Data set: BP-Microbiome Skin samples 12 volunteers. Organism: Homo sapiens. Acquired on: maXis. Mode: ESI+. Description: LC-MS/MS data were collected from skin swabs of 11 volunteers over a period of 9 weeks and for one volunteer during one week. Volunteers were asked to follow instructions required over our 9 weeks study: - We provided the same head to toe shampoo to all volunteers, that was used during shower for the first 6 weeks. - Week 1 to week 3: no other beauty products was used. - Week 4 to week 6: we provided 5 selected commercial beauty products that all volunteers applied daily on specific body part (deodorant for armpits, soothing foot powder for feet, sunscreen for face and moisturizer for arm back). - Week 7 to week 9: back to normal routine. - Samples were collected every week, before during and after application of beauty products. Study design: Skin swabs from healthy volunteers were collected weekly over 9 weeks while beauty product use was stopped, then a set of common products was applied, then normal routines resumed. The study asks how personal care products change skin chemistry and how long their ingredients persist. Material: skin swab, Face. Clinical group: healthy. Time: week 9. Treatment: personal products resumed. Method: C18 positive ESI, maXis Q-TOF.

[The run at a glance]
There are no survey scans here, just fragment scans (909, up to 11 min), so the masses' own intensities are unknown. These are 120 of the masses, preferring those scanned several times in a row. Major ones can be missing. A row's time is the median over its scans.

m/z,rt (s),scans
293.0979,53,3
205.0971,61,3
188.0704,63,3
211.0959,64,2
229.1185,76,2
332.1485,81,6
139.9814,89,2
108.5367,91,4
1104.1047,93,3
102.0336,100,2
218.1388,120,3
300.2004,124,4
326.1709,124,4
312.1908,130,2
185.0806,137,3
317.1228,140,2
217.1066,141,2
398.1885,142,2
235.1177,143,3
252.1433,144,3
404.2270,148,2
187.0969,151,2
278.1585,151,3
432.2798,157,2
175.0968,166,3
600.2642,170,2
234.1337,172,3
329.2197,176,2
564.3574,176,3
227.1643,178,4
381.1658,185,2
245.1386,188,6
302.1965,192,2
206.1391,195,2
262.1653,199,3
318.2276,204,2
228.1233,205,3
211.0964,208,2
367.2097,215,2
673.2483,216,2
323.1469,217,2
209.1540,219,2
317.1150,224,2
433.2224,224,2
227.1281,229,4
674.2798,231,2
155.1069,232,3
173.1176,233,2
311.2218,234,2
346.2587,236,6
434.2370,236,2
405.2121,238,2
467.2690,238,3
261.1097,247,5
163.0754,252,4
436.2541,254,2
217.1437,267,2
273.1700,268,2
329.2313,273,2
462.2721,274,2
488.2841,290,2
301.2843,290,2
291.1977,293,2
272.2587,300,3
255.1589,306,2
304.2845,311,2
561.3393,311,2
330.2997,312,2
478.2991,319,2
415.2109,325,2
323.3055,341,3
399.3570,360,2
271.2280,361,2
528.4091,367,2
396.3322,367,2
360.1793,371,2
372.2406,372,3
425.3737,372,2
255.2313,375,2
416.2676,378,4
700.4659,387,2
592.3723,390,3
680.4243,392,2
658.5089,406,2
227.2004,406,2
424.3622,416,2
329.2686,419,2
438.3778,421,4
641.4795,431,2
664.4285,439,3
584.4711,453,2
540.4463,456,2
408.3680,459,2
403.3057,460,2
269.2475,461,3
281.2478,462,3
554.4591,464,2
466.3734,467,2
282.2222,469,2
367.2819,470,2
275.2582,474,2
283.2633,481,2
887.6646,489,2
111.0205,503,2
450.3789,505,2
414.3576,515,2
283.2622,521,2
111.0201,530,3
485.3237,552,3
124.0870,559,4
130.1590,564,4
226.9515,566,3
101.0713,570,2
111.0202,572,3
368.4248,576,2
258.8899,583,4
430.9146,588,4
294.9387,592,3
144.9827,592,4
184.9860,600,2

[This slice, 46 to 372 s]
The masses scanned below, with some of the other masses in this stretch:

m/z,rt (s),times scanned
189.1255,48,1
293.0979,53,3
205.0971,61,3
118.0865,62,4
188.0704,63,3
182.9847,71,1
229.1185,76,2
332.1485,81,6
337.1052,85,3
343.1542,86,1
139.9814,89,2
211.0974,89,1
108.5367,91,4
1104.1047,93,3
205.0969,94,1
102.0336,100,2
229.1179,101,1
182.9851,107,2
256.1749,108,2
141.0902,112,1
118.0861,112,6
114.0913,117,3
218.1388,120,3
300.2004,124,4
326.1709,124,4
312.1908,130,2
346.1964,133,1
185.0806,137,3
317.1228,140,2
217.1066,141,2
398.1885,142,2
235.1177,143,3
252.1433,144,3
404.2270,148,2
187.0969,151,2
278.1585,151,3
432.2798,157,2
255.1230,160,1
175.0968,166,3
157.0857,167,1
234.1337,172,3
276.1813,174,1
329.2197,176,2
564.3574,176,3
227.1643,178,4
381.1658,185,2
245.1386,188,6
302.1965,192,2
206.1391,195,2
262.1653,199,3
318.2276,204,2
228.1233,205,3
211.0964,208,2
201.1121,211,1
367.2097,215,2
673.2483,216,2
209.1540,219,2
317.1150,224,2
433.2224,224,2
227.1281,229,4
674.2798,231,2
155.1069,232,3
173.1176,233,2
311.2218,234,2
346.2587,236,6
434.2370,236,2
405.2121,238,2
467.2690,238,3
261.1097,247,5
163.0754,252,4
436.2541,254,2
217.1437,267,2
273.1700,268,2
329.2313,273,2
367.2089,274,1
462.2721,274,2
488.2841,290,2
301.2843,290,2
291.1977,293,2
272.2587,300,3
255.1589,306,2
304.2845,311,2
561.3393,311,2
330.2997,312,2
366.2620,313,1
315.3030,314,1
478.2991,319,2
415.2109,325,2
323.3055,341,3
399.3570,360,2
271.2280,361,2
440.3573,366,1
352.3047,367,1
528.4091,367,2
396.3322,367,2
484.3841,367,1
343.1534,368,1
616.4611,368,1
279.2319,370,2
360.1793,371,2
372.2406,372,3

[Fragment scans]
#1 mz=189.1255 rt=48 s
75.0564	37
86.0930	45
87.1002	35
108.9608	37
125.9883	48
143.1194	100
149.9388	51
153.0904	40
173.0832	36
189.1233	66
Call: Losses from the precursor: CH2O2 to 143.1194. Low-mass fragments fit 75.0564 C2H7N2O+. Formula: undetermined. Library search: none.

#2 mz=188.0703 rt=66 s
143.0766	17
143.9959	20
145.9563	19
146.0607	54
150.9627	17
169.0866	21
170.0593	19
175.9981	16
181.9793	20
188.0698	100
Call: Ion formula probably C11H10NO2+. Some main peaks are unassigned, so the spectrum may be mixed.

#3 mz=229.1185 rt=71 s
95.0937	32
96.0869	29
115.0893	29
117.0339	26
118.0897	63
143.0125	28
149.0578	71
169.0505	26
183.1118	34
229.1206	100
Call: Losses from the precursor: CH2O2 to 183.1118. Formula: undetermined. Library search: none.

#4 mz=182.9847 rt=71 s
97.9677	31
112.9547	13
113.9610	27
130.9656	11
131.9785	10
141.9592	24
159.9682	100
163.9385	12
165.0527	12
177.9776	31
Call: Likely inorganic or metal-containing ion. (p = 0.80)

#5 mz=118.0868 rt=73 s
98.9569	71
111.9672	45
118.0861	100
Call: Ion formula probably C5H12NO2+. A better scan would help confirm this.

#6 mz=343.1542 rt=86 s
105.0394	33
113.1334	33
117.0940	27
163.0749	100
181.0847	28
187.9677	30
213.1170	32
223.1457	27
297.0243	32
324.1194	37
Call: Ion formula probably C20H23O5+. A better scan would help confirm this. Some main peaks are unassigned, so the spectrum may be mixed.

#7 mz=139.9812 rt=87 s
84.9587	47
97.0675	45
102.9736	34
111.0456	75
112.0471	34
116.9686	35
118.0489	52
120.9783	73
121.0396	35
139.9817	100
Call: Likely inorganic or metal-containing ion. A better scan would help confirm this. (p = 0.75)

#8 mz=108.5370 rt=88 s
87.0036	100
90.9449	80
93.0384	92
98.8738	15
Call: Likely inorganic or metal-containing ion. A better scan would help confirm this. (p = 0.77)

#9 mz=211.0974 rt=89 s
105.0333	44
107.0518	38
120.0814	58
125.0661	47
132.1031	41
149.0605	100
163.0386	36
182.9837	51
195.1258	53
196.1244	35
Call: Low-mass fragments fit 132.1031 C6H14NO2+, 120.0814 C8H10N+. Often a marker: 120.0814 (phenylalanine immonium); isomers are possible. Formula: undetermined. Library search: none.

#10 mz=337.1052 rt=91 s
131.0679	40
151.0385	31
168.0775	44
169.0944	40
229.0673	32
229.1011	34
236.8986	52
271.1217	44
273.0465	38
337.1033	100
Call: Ion formula C18H18NaO5+; adduct and structure open. Another ion of the same compound would help confirm this. Some main peaks are unassigned, so the spectrum may be mixed.

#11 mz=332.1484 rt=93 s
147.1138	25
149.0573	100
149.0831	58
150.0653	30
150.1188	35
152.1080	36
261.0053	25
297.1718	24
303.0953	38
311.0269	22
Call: Ion formula probably C18H22NO5+. A better scan would help confirm this. Some main peaks are unassigned, so the spectrum may be mixed.

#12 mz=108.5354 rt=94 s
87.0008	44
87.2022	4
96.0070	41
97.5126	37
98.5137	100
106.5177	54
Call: Likely inorganic or metal-containing ion. A better scan would help confirm this. (p = 0.65)

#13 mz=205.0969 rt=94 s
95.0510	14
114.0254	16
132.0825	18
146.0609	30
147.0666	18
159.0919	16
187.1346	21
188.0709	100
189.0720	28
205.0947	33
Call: Ion C11H13N2O2+, likely [M+H]+ of C11H12N2O2; structure open. (p = 0.82).
Fragment ions:
- m/z 146.0609 C9H8NO+ (loss of C2H5NO)
- m/z 159.0919 C10H11N2+ (loss of CH2O2)
- m/z 188.0709 C11H10NO2+ (loss of NH3)
- m/z 205.0947 C11H13N2O2+ (precursor)
Chance of each structure for C11H12N2O2 [M+H]+:
- Tryptophan, NC(Cc1c[nH]c2ccccc12)C(=O)O: 30%
- other: 70%

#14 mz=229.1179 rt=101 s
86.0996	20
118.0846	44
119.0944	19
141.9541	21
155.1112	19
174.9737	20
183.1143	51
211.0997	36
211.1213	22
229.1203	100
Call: Ion formula C10H17N2O4+; adduct and structure open. A better scan would help confirm this. Some main peaks are unassigned, so the spectrum may be mixed.

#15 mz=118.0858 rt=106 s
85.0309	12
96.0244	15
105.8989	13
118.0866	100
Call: Ion formula probably C5H12NO2+. A better scan would help confirm this.

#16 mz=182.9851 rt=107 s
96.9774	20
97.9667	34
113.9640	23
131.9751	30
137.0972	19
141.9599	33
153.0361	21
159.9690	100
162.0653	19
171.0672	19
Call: Likely inorganic or metal-containing ion. A better scan would help confirm this. (p = 0.78)

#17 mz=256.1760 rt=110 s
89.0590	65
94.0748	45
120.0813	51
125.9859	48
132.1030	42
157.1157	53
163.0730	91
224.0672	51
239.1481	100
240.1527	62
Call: Ion formula C10H26NO6+; adduct and structure open. A better scan would help confirm this. Some main peaks are unassigned, so the spectrum may be mixed.

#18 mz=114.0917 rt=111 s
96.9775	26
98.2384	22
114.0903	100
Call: Ion formula C6H12NO+; adduct and structure open. A better scan would help confirm this.

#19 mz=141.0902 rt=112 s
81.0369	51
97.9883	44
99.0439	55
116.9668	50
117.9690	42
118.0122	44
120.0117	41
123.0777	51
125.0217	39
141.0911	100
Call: Ion formula C8H13O2+; adduct and structure open. A better scan would help confirm this.

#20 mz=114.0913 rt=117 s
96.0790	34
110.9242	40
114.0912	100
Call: Ion formula probably C6H12NO+. A better scan would help confirm this.

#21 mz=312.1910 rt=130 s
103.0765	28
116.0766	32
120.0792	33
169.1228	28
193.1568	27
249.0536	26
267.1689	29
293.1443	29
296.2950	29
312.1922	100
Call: Losses from the precursor: CH3NO to 267.1689. Low-mass fragments fit 103.0765 C5H11O2+. Formula: undetermined. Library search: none.

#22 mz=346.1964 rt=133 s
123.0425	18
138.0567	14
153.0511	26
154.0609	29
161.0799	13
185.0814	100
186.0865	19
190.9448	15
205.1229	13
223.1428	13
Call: Candidate ion formulas, none certain: C15H28N3O6+ 0.08. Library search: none.

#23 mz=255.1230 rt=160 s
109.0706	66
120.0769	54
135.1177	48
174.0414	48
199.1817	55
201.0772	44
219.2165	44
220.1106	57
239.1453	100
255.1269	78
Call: Low-mass fragments fit 135.1177 C10H15+. Formula: undetermined. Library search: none.

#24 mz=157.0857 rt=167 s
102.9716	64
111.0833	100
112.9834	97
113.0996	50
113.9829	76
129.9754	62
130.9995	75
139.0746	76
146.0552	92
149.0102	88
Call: Ion formula C8H13O3+; adduct and structure open. Another ion of the same compound would help confirm this. Some main peaks are unassigned, so the spectrum may be mixed.

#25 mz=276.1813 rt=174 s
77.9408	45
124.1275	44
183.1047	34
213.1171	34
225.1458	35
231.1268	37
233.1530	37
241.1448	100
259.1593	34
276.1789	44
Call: Losses from the precursor: H2O + NH3 to 241.1448. Formula: undetermined. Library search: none.

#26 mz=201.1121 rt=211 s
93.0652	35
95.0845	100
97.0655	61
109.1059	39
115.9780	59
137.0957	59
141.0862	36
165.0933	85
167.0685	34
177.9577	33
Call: Ion formula probably C10H17O4+.

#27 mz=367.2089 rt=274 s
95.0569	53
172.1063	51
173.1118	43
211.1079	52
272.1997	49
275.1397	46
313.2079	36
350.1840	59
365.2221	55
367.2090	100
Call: Ion formula probably C20H31O6+. The call may need more than this one scan. Some main peaks are unassigned, so the spectrum may be mixed.

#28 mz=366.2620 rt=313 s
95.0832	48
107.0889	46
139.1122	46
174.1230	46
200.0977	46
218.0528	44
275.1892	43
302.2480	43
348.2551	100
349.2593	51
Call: Formula: undetermined. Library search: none.

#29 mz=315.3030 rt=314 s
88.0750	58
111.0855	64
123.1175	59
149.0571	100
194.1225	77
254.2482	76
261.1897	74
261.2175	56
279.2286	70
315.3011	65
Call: Low-mass fragments fit 123.1175 C9H15+, 88.0750 C4H10NO+. Formula: undetermined. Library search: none.

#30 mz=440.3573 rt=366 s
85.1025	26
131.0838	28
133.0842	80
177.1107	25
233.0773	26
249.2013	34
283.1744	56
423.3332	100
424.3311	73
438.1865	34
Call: Ion formula probably C22H50NO7+. Some main peaks are unassigned, so the spectrum may be mixed.

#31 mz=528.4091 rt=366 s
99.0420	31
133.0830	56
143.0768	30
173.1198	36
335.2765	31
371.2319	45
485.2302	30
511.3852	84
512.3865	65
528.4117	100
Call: Losses from the precursor: NH3 to 511.3852. Formula: undetermined. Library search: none.

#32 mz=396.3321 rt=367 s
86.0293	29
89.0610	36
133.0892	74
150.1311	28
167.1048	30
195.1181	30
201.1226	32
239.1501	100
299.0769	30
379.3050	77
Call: Losses from the precursor: NH3 to 379.3050. Low-mass fragments fit 89.0610 C4H9O2+. Often a marker: 89.0610 (polyethylene glycol unit); isomers are possible. Formula: undetermined. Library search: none.

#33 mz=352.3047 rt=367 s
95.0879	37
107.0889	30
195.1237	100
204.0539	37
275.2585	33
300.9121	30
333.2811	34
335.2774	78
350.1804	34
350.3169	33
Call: Ion formula C18H42NO5+; adduct and structure open. A better scan would help confirm this. Some main peaks are unassigned, so the spectrum may be mixed.

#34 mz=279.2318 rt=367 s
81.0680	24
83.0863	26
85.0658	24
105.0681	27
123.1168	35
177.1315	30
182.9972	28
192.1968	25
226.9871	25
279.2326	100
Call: Ion formula C18H31O2+; adduct and structure open. Some main peaks are unassigned, so the spectrum may be mixed.

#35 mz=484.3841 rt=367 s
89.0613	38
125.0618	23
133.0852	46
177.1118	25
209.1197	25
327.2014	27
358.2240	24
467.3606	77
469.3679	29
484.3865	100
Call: Ion formula probably C24H54NO8+.

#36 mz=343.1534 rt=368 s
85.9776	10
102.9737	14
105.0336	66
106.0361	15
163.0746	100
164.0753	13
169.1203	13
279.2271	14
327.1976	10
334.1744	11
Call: [M+H]+ of C20H22O5; a weak lead is Di(propylene glycol) dibenzoate, CC(COCC(C)OC(=O)c1ccccc1)OC(=O)c1ccccc1 or something close to it. (p = 0.60).
Fragment ions:
- m/z 105.0336 C7H5O+
- m/z 163.0746 C10H11O2+
Chance of each structure for C20H22O5 [M+H]+:
- Di(propylene glycol) dibenzoate, CC(COCC(C)OC(=O)c1ccccc1)OC(=O)c1ccccc1: 40%
- 2-(2-benzoyloxypropoxy)propyl benzoate, CC(COC(=O)c1ccccc1)OCC(C)OC(=O)c1ccccc1: 22%
- 3-(3-benzoyloxypropoxy)propyl benzoate, O=C(OCCCOCCCOC(=O)c1ccccc1)c1ccccc1: 10%
- 3-(2-benzoyloxypropoxy)propyl benzoate, CC(COCCCOC(=O)c1ccccc1)OC(=O)c1ccccc1: 3%
- other: 25%

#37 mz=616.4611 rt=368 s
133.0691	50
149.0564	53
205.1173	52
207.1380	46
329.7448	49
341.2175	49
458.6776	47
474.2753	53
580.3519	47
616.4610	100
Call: Ion formula probably C30H66NO11+. Another ion of the same compound would help confirm this. Some main peaks are unassigned, so the spectrum may be mixed.

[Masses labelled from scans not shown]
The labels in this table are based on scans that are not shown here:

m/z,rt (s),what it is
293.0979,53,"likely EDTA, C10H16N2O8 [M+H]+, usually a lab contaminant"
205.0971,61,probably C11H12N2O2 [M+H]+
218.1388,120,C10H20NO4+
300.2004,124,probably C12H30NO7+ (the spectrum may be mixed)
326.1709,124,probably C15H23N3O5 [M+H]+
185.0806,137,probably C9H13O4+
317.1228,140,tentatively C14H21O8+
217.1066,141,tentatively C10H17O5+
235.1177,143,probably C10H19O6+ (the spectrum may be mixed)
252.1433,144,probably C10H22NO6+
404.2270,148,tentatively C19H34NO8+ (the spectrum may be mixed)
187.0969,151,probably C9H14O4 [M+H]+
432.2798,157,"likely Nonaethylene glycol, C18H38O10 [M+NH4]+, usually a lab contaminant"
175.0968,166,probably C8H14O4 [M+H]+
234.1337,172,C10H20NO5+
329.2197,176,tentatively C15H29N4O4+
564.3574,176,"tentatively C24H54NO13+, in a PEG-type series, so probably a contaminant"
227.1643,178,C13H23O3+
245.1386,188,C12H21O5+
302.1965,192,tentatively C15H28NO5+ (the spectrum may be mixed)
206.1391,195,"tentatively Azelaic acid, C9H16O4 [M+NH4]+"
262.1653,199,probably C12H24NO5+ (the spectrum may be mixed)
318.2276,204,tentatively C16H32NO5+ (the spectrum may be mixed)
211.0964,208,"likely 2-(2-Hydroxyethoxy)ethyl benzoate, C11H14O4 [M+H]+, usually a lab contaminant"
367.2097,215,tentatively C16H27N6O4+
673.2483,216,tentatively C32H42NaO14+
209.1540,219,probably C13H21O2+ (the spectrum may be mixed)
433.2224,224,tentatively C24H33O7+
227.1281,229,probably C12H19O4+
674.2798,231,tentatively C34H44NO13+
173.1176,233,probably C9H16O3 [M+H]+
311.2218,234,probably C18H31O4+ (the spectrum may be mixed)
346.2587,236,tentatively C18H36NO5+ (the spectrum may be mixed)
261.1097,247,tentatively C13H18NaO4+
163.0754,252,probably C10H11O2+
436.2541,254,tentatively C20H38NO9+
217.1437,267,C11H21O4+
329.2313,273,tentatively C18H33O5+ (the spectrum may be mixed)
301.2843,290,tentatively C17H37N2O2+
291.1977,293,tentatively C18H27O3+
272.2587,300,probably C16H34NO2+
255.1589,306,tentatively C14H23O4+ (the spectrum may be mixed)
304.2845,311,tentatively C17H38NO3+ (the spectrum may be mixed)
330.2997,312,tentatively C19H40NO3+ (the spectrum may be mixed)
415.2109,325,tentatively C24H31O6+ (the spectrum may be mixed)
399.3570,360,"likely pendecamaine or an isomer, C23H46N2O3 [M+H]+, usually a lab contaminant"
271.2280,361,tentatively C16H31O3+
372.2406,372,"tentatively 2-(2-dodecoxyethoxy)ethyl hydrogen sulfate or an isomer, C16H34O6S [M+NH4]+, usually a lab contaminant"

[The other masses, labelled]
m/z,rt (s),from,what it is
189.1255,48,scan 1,unassigned
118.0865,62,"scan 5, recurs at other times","tentatively C5H12NO2+ (perhaps background, or a peak's tail)"
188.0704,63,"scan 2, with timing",probably [M+H-NH3]+ of the molecule that gives 205.0971 (C11H12N2O2)
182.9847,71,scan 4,probably an inorganic or metal-containing ion
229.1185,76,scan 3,unassigned
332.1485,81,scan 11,tentatively C18H22NO5+ (the spectrum may be mixed)
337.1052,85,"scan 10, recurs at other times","probably C18H18NaO5+ (the spectrum may be mixed) (perhaps background, or a peak's tail)"
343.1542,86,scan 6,tentatively C20H23O5+ (the spectrum may be mixed)
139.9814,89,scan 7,probably an inorganic or metal-containing ion
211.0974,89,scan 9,unassigned
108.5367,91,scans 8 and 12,probably an inorganic or metal-containing ion
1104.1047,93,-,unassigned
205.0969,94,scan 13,probably C11H12N2O2 [M+H]+
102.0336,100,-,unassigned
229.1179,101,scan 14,probably C10H17N2O4+ (the spectrum may be mixed)
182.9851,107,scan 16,probably an inorganic or metal-containing ion
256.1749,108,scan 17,probably C10H26NO6+ (the spectrum may be mixed)
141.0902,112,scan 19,probably C8H13O2+
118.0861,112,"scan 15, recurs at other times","tentatively C5H12NO2+ (perhaps background, or a peak's tail)"
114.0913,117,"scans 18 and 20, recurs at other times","probably C6H12NO+ (perhaps background, or a peak's tail)"
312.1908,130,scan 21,unassigned
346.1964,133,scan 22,unassigned
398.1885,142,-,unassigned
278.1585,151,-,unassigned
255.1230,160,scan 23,unassigned
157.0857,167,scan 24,probably C8H13O3+ (the spectrum may be mixed)
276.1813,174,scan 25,unassigned
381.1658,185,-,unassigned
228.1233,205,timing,"probably [M+NH4]+ of the molecule that gives 211.0964 (likely 2-(2-Hydroxyethoxy)ethyl benzoate), usually a lab contaminant"
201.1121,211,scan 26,tentatively C10H17O4+
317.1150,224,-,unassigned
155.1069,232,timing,probably [M+H-H2O]+ of the molecule that gives 173.1176 (C9H16O3)
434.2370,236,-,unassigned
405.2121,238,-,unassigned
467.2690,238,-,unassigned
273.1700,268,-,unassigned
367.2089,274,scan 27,tentatively C20H31O6+ (the spectrum may be mixed)
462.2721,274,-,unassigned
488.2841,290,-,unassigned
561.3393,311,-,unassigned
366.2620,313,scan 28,unassigned
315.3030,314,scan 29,unassigned
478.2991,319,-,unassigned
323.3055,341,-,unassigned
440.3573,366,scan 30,"tentatively C22H50NO7+ (the spectrum may be mixed), in a PEG-type series, so probably a contaminant"
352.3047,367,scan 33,"probably C18H42NO5+ (the spectrum may be mixed), in a PEG-type series, so probably a contaminant"
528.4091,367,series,"likely an ethoxylated polymer, one of a series 44.026 Da apart in neutral mass"
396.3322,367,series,"likely an ethoxylated polymer, one of a series 44.026 Da apart in neutral mass"
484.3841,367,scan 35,"tentatively C24H54NO8+, in a PEG-type series, so probably a contaminant"
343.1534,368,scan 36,"tentatively Di(propylene glycol) dibenzoate or an isomer, C20H22O5 [M+H]+, usually a lab contaminant"
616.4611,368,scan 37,tentatively C30H66NO11+ (the spectrum may be mixed)
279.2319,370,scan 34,probably C18H31O2+ (the spectrum may be mixed)
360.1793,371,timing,"probably [M+NH4]+ of the molecule that gives 343.1534 (tentatively Di(propylene glycol) dibenzoate or an isomer), usually a lab contaminant"

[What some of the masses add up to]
- At 61 s, 2 masses probably come from one molecule, C11H12N2O2: 205.0971 [M+H]+ and 188.0704 [M+H-NH3]+.
- At 208 s, 2 masses probably come from one molecule, likely 2-(2-Hydroxyethoxy)ethyl benzoate (C11H14O4), usually a lab contaminant: 211.0964 [M+H]+ and 228.1233 [M+NH4]+.
- At 233 s, 2 masses probably come from one molecule, C9H16O3: 173.1176 [M+H]+ and 155.1069 [M+H-H2O]+.
- At 368 s, 2 masses probably come from one molecule, tentatively Di(propylene glycol) dibenzoate or an isomer (C20H22O5), usually a lab contaminant: 343.1534 [M+H]+ and 360.1793 [M+NH4]+.